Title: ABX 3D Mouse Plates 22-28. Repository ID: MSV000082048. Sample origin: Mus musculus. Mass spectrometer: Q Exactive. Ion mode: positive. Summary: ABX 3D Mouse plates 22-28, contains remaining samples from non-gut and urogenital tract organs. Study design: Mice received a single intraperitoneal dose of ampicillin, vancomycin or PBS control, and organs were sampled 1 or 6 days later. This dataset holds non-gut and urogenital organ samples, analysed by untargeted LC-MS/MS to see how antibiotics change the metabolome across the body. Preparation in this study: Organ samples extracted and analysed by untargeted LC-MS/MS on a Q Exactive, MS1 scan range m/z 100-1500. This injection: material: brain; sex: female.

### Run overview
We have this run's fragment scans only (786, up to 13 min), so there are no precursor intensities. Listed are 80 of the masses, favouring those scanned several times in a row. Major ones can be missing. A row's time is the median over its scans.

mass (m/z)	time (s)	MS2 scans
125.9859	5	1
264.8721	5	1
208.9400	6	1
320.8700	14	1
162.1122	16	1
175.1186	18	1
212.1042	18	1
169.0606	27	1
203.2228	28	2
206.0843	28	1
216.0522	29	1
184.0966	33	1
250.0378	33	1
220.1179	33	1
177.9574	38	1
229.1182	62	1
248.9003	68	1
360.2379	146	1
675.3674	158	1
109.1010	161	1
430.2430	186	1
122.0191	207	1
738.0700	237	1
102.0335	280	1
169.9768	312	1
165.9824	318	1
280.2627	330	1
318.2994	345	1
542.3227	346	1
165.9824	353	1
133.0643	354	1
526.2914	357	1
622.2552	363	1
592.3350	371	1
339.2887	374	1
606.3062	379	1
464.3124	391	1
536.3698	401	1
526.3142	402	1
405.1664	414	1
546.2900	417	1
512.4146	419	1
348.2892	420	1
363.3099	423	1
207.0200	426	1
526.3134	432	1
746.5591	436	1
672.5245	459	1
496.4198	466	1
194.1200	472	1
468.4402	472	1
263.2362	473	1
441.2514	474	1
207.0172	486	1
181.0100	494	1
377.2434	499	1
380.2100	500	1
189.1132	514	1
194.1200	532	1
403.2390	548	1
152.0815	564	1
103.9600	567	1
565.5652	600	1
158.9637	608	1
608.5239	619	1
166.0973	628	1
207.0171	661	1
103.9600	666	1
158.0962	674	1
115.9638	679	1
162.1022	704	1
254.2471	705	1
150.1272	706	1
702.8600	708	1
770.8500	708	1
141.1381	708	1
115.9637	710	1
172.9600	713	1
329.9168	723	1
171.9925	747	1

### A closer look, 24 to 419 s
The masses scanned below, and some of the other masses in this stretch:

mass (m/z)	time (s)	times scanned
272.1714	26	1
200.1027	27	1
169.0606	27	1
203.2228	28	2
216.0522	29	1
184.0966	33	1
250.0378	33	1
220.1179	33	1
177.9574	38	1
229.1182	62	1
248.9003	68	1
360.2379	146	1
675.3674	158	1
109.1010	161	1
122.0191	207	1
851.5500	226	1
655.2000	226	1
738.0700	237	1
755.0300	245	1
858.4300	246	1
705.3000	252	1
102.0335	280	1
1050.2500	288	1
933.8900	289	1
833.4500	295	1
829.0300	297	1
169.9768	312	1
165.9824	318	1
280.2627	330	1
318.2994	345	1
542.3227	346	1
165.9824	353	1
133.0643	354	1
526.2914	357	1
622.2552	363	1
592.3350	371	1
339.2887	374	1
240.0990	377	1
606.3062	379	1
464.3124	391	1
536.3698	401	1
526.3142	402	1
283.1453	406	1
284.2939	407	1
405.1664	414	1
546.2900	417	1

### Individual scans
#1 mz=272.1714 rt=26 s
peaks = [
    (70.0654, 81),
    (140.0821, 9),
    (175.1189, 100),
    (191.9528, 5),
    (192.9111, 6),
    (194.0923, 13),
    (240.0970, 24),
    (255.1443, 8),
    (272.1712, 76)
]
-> Likely formula C11H21N5O3 ([M+H]+, ion C11H22N5O3+). Estimated probability 0.99. Class: Carboxylic acids and derivatives.
Assigned peaks: 70.0654 = C4H8N+ | 140.0821 = C6H10N3O+ | 175.1189 = C6H15N4O2+ loss of C5H7NO | 194.0923 = C9H12N3O2+ | 255.1443 = C11H19N4O3+ loss of NH3 | 272.1712 = precursor
Structure candidates for C11H21N5O3 [M+H]+, most likely first: Prolylarginine, N=C(N)NCCCC(NC(=O)C1CCCN1)C(=O)O (6%) | NC(N)=NCCCC(N)C(=O)N1CCCC1C(=O)O (5%) | other (89%)

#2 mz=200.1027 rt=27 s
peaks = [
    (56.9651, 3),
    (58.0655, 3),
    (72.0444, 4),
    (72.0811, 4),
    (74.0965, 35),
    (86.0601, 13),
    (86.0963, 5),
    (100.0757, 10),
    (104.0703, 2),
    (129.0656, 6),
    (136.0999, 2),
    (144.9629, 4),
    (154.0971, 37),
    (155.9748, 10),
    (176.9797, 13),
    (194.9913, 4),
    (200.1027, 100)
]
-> Ion formula probably C8H14N3O3+. May be an in-source fragment. Estimated probability 0.90.
Assigned peaks: 58.0655 = C3H8N+ | 72.0444 = C3H6NO+ | 72.0811 = C4H10N+ | 74.0965 = C4H12N+ | 86.0601 = C4H8NO+ | 86.0963 = C5H12N+ | 100.0757 = C5H10NO+ | 104.0703 = C4H10NO2+ loss of C4H4N2O | 129.0656 = C5H9N2O2+ loss of C3H5NO | 154.0971 = C7H12N3O+ loss of CH2O2 | 200.1027 = precursor

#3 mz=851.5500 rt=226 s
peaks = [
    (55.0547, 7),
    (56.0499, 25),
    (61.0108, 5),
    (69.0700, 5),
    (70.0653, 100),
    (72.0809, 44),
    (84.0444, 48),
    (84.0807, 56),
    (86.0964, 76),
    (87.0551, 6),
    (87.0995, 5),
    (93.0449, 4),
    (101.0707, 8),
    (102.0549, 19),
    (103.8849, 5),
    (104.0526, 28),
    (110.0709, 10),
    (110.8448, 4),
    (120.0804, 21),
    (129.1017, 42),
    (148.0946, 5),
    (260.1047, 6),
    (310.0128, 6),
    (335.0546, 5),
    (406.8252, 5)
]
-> Small ions: 120.0804 C8H10N+, 110.0709 C5H8N3+, 102.0549 C4H8NO2+, 101.0707 C4H9N2O+, 87.0551 C3H7N2O+, 86.0964 C5H12N+, 84.0807 C5H10N+, 84.0444 C4H6NO+, 72.0809 C4H10N+, 70.0653 C4H8N+, 69.0700 C5H9+, 56.0499 C3H6N+, 55.0547 C4H7+. Possible markers: 120.0804 (phenylalanine immonium), 86.0964 (leucine or isoleucine immonium), 84.0807 (lysine or pipecolate immonium).

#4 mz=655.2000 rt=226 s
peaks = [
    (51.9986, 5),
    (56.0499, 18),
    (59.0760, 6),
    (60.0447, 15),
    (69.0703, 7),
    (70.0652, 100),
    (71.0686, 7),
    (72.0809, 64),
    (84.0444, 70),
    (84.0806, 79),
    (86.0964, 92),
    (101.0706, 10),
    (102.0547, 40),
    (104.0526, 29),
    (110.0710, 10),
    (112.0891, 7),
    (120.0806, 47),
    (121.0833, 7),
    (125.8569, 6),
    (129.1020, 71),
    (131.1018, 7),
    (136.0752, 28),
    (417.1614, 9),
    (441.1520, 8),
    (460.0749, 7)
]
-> Small ions: 129.1020 C6H13N2O+, 120.0806 C8H10N+, 110.0710 C5H8N3+, 102.0547 C4H8NO2+, 101.0706 C4H9N2O+, 86.0964 C5H12N+, 84.0806 C5H10N+, 84.0444 C4H6NO+, 72.0809 C4H10N+, 70.0652 C4H8N+, 69.0703 C5H9+, 60.0447 C2H6NO+, 56.0499 C3H6N+. Possible markers: 120.0806 (phenylalanine immonium), 86.0964 (leucine or isoleucine immonium), 84.0806 (lysine or pipecolate immonium).

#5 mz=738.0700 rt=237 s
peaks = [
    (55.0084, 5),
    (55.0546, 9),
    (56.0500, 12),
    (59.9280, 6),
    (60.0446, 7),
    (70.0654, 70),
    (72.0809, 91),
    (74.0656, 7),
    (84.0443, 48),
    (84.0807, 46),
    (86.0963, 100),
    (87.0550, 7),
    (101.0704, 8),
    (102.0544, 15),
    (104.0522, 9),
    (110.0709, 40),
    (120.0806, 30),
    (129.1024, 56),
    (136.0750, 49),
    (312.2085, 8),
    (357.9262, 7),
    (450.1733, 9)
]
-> Small ions: 129.1024 C6H13N2O+, 120.0806 C8H10N+, 110.0709 C5H8N3+, 102.0544 C4H8NO2+, 101.0704 C4H9N2O+, 87.0550 C3H7N2O+, 86.0963 C5H12N+, 84.0807 C5H10N+, 84.0443 C4H6NO+, 72.0809 C4H10N+, 70.0654 C4H8N+, 60.0446 C2H6NO+, 56.0500 C3H6N+, 55.0546 C4H7+. Possible markers: 120.0806 (phenylalanine immonium), 110.0709 (histidine immonium), 86.0963 (leucine or isoleucine immonium).

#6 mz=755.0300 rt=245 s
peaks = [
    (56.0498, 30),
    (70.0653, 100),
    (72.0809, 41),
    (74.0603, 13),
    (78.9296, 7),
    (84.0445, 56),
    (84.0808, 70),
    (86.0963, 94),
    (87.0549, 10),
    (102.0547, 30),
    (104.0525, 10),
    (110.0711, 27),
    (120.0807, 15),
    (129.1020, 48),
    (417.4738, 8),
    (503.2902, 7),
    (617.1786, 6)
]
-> Small ions: 129.1020 C6H13N2O+, 120.0807 C8H10N+, 110.0711 C5H8N3+, 102.0547 C4H8NO2+, 87.0549 C3H7N2O+, 86.0963 C5H12N+, 84.0808 C5H10N+, 84.0445 C4H6NO+, 74.0603 C3H8NO+, 72.0809 C4H10N+, 70.0653 C4H8N+, 56.0498 C3H6N+. Possible markers: 110.0711 (histidine immonium), 86.0963 (leucine or isoleucine immonium), 84.0808 (lysine or pipecolate immonium).

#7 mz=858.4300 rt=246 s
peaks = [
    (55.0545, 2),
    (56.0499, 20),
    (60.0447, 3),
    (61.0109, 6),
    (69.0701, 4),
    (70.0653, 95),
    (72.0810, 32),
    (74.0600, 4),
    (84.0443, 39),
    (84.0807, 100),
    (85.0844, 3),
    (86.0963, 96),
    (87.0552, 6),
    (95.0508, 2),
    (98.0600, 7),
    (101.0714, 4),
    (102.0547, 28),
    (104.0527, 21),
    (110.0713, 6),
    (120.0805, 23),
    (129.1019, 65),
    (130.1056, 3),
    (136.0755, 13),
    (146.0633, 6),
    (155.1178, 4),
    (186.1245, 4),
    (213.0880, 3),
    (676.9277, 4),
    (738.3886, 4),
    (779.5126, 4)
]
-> Small ions: 136.0755 C8H10NO+, 129.1019 C6H13N2O+, 120.0805 C8H10N+, 110.0713 C5H8N3+, 102.0547 C4H8NO2+, 98.0600 C5H8NO+, 87.0552 C3H7N2O+, 86.0963 C5H12N+, 84.0807 C5H10N+, 84.0443 C4H6NO+, 72.0810 C4H10N+, 70.0653 C4H8N+, 56.0499 C3H6N+. Possible markers: 120.0805 (phenylalanine immonium), 86.0963 (leucine or isoleucine immonium), 84.0807 (lysine or pipecolate immonium).

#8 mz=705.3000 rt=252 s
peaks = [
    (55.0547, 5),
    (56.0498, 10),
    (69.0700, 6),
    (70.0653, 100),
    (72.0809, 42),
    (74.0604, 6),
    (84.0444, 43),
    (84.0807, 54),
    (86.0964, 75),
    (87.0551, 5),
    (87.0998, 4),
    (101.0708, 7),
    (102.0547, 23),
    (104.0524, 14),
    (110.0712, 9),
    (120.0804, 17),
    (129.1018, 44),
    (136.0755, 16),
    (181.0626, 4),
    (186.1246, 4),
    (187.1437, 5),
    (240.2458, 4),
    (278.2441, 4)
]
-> Small ions: 136.0755 C8H10NO+, 129.1018 C6H13N2O+, 120.0804 C8H10N+, 110.0712 C5H8N3+, 102.0547 C4H8NO2+, 101.0708 C4H9N2O+, 87.0551 C3H7N2O+, 86.0964 C5H12N+, 84.0807 C5H10N+, 84.0444 C4H6NO+, 74.0604 C3H8NO+, 72.0809 C4H10N+, 70.0653 C4H8N+, 69.0700 C5H9+, 56.0498 C3H6N+, 55.0547 C4H7+. Possible markers: 136.0755 (tyrosine immonium), 120.0804 (phenylalanine immonium), 86.0964 (leucine or isoleucine immonium). Ranked ion formulas (unconfirmed): C38H45N2O11+ 0.12.

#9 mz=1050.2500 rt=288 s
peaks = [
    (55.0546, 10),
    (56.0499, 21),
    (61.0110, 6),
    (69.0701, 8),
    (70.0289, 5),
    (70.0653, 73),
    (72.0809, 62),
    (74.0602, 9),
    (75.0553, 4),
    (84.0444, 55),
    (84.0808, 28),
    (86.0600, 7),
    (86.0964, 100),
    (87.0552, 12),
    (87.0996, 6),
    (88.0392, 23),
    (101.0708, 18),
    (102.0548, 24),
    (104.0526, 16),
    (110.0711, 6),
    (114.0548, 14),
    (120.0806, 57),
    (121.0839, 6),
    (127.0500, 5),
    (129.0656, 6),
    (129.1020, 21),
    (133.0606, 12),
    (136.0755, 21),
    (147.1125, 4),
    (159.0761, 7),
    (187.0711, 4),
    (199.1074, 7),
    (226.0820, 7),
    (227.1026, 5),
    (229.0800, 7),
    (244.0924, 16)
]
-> Small ions: 159.0761 C6H11N2O3+, 136.0755 C8H10NO+, 129.1020 C6H13N2O+, 129.0656 C5H9N2O2+, 127.0500 C5H7N2O2+, 120.0806 C8H10N+, 114.0548 C5H8NO2+, 110.0711 C5H8N3+, 102.0548 C4H8NO2+, 101.0708 C4H9N2O+, 88.0392 C3H6NO2+, 87.0552 C3H7N2O+, 86.0964 C5H12N+, 86.0600 C4H8NO+, 84.0808 C5H10N+, 84.0444 C4H6NO+, 74.0602 C3H8NO+, 72.0809 C4H10N+, 70.0653 C4H8N+, 69.0701 C5H9+, 56.0499 C3H6N+, 55.0546 C4H7+. Possible markers: 136.0755 (tyrosine immonium), 120.0806 (phenylalanine immonium), 86.0964 (leucine or isoleucine immonium).

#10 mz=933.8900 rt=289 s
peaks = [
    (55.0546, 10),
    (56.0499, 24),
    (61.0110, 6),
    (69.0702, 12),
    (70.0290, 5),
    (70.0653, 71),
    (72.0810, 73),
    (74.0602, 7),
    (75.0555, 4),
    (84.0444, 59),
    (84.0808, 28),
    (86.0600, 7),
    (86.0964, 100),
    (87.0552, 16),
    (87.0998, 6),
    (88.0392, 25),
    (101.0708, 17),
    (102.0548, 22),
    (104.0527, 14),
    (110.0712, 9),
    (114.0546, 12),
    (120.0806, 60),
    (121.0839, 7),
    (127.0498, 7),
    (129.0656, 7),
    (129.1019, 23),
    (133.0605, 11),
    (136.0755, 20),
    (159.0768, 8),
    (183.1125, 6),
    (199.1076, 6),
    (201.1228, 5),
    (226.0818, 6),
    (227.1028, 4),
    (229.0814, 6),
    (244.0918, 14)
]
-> Small ions: 136.0755 C8H10NO+, 129.1019 C6H13N2O+, 129.0656 C5H9N2O2+, 127.0498 C5H7N2O2+, 120.0806 C8H10N+, 114.0546 C5H8NO2+, 110.0712 C5H8N3+, 102.0548 C4H8NO2+, 101.0708 C4H9N2O+, 88.0392 C3H6NO2+, 87.0552 C3H7N2O+, 86.0964 C5H12N+, 86.0600 C4H8NO+, 84.0808 C5H10N+, 84.0444 C4H6NO+, 74.0602 C3H8NO+, 72.0810 C4H10N+, 70.0653 C4H8N+, 70.0290 C3H4NO+, 69.0702 C5H9+, 56.0499 C3H6N+, 55.0546 C4H7+. Possible markers: 136.0755 (tyrosine immonium), 120.0806 (phenylalanine immonium), 86.0964 (leucine or isoleucine immonium).

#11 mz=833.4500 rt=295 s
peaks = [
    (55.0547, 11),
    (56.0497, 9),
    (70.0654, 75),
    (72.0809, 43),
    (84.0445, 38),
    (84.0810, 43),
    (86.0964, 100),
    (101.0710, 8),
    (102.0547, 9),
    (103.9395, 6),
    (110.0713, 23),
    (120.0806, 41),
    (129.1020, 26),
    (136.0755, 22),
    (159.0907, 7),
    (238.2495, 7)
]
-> Small ions: 136.0755 C8H10NO+, 129.1020 C6H13N2O+, 120.0806 C8H10N+, 110.0713 C5H8N3+, 102.0547 C4H8NO2+, 101.0710 C4H9N2O+, 86.0964 C5H12N+, 84.0810 C5H10N+, 84.0445 C4H6NO+, 72.0809 C4H10N+, 70.0654 C4H8N+, 56.0497 C3H6N+, 55.0547 C4H7+. Possible markers: 136.0755 (tyrosine immonium), 120.0806 (phenylalanine immonium), 110.0713 (histidine immonium).

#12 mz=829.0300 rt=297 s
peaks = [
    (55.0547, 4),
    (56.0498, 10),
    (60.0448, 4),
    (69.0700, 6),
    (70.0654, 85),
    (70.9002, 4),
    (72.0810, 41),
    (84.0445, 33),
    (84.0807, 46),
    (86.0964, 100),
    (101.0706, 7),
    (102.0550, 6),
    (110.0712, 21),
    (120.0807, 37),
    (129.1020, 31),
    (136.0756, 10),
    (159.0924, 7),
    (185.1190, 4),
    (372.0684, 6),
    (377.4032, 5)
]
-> Small ions: 136.0756 C8H10NO+, 129.1020 C6H13N2O+, 120.0807 C8H10N+, 110.0712 C5H8N3+, 102.0550 C4H8NO2+, 101.0706 C4H9N2O+, 86.0964 C5H12N+, 84.0807 C5H10N+, 84.0445 C4H6NO+, 72.0810 C4H10N+, 70.0654 C4H8N+, 69.0700 C5H9+, 56.0498 C3H6N+. Possible markers: 120.0807 (phenylalanine immonium), 110.0712 (histidine immonium), 86.0964 (leucine or isoleucine immonium).

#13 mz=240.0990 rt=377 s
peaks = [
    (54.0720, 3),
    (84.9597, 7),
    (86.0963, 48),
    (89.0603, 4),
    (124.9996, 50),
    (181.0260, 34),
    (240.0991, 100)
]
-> Composition C8H19NO5P+; not identified further. Estimated probability 1.00. Class: Organic phosphoric acids and derivatives. May be an in-source fragment.
Assigned peaks: 86.0963 = C5H12N+ | 89.0603 = C4H9O2+ | 124.9996 = C2H6O4P+ | 181.0260 = C5H10O5P+ loss of C3H9N | 240.0991 = precursor

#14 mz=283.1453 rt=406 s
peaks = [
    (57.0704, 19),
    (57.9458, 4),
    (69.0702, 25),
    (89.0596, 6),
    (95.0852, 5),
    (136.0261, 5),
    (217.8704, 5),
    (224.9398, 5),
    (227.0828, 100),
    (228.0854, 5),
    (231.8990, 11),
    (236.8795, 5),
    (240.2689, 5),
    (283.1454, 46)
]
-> Mass differences fit C4H8 to 227.0828. Small ions: 89.0596 C4H9O2+, 69.0702 C5H9+, 57.0704 C4H9+. Ranked ion formulas (unconfirmed): C15H24O3P+ 0.16; C16H24ClO2+ 0.15.

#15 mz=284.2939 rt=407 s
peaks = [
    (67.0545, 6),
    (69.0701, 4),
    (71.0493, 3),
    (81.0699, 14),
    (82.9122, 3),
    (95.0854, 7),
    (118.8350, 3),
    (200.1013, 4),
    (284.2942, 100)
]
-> Composition C18H38NO+; not identified further. Estimated probability 1.00.
Assigned peaks: 67.0545 = C5H7+ | 69.0701 = C5H9+ | 71.0493 = C4H7O+ | 81.0699 = C6H9+ | 95.0854 = C7H11+ | 284.2942 = precursor

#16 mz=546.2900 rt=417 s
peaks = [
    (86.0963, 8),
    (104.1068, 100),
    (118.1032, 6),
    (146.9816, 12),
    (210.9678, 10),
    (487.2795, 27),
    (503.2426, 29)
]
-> Small ions: 104.1068 C5H14NO+, 86.0963 C5H12N+. Possible markers: 104.1068 (choline).

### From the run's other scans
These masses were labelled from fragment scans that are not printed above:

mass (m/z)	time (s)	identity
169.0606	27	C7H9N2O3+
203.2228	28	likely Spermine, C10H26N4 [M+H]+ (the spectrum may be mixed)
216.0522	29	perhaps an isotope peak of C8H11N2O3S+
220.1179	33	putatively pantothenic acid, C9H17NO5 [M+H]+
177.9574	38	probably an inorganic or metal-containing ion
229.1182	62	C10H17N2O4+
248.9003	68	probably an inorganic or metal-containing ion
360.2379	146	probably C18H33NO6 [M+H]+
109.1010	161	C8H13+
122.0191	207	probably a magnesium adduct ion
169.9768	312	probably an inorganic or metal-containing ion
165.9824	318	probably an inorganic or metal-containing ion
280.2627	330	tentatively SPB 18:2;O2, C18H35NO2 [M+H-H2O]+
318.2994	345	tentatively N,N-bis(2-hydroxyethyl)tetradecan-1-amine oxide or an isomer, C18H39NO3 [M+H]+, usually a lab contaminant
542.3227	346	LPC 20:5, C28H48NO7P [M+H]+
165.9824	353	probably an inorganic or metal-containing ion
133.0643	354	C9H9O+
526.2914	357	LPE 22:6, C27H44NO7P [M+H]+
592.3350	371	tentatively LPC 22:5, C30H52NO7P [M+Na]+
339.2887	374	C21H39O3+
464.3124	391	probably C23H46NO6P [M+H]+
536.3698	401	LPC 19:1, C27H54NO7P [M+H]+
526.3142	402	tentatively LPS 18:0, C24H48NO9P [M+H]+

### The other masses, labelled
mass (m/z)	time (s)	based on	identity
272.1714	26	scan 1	probably C11H21N5O3 [M+H]+
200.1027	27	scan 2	tentatively C8H14N3O3+
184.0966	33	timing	probably [M+H-2H2O]+ of the molecule that gives 220.1179 (putatively pantothenic acid)
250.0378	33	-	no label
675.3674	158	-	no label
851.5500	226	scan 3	no label
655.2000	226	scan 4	no label
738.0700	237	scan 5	no label
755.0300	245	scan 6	no label
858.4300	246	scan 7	no label
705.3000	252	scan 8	no label
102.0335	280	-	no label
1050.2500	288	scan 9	no label
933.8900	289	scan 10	no label
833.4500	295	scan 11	no label
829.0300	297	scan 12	no label
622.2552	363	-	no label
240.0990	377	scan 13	C8H19NO5P+
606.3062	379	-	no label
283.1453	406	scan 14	no label
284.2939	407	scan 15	C18H38NO+
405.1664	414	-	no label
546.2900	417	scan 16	no label

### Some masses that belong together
- At 33 s, 2 masses probably come from one molecule, putatively pantothenic acid (C9H17NO5): 220.1179 [M+H]+ and 184.0966 [M+H-2H2O]+.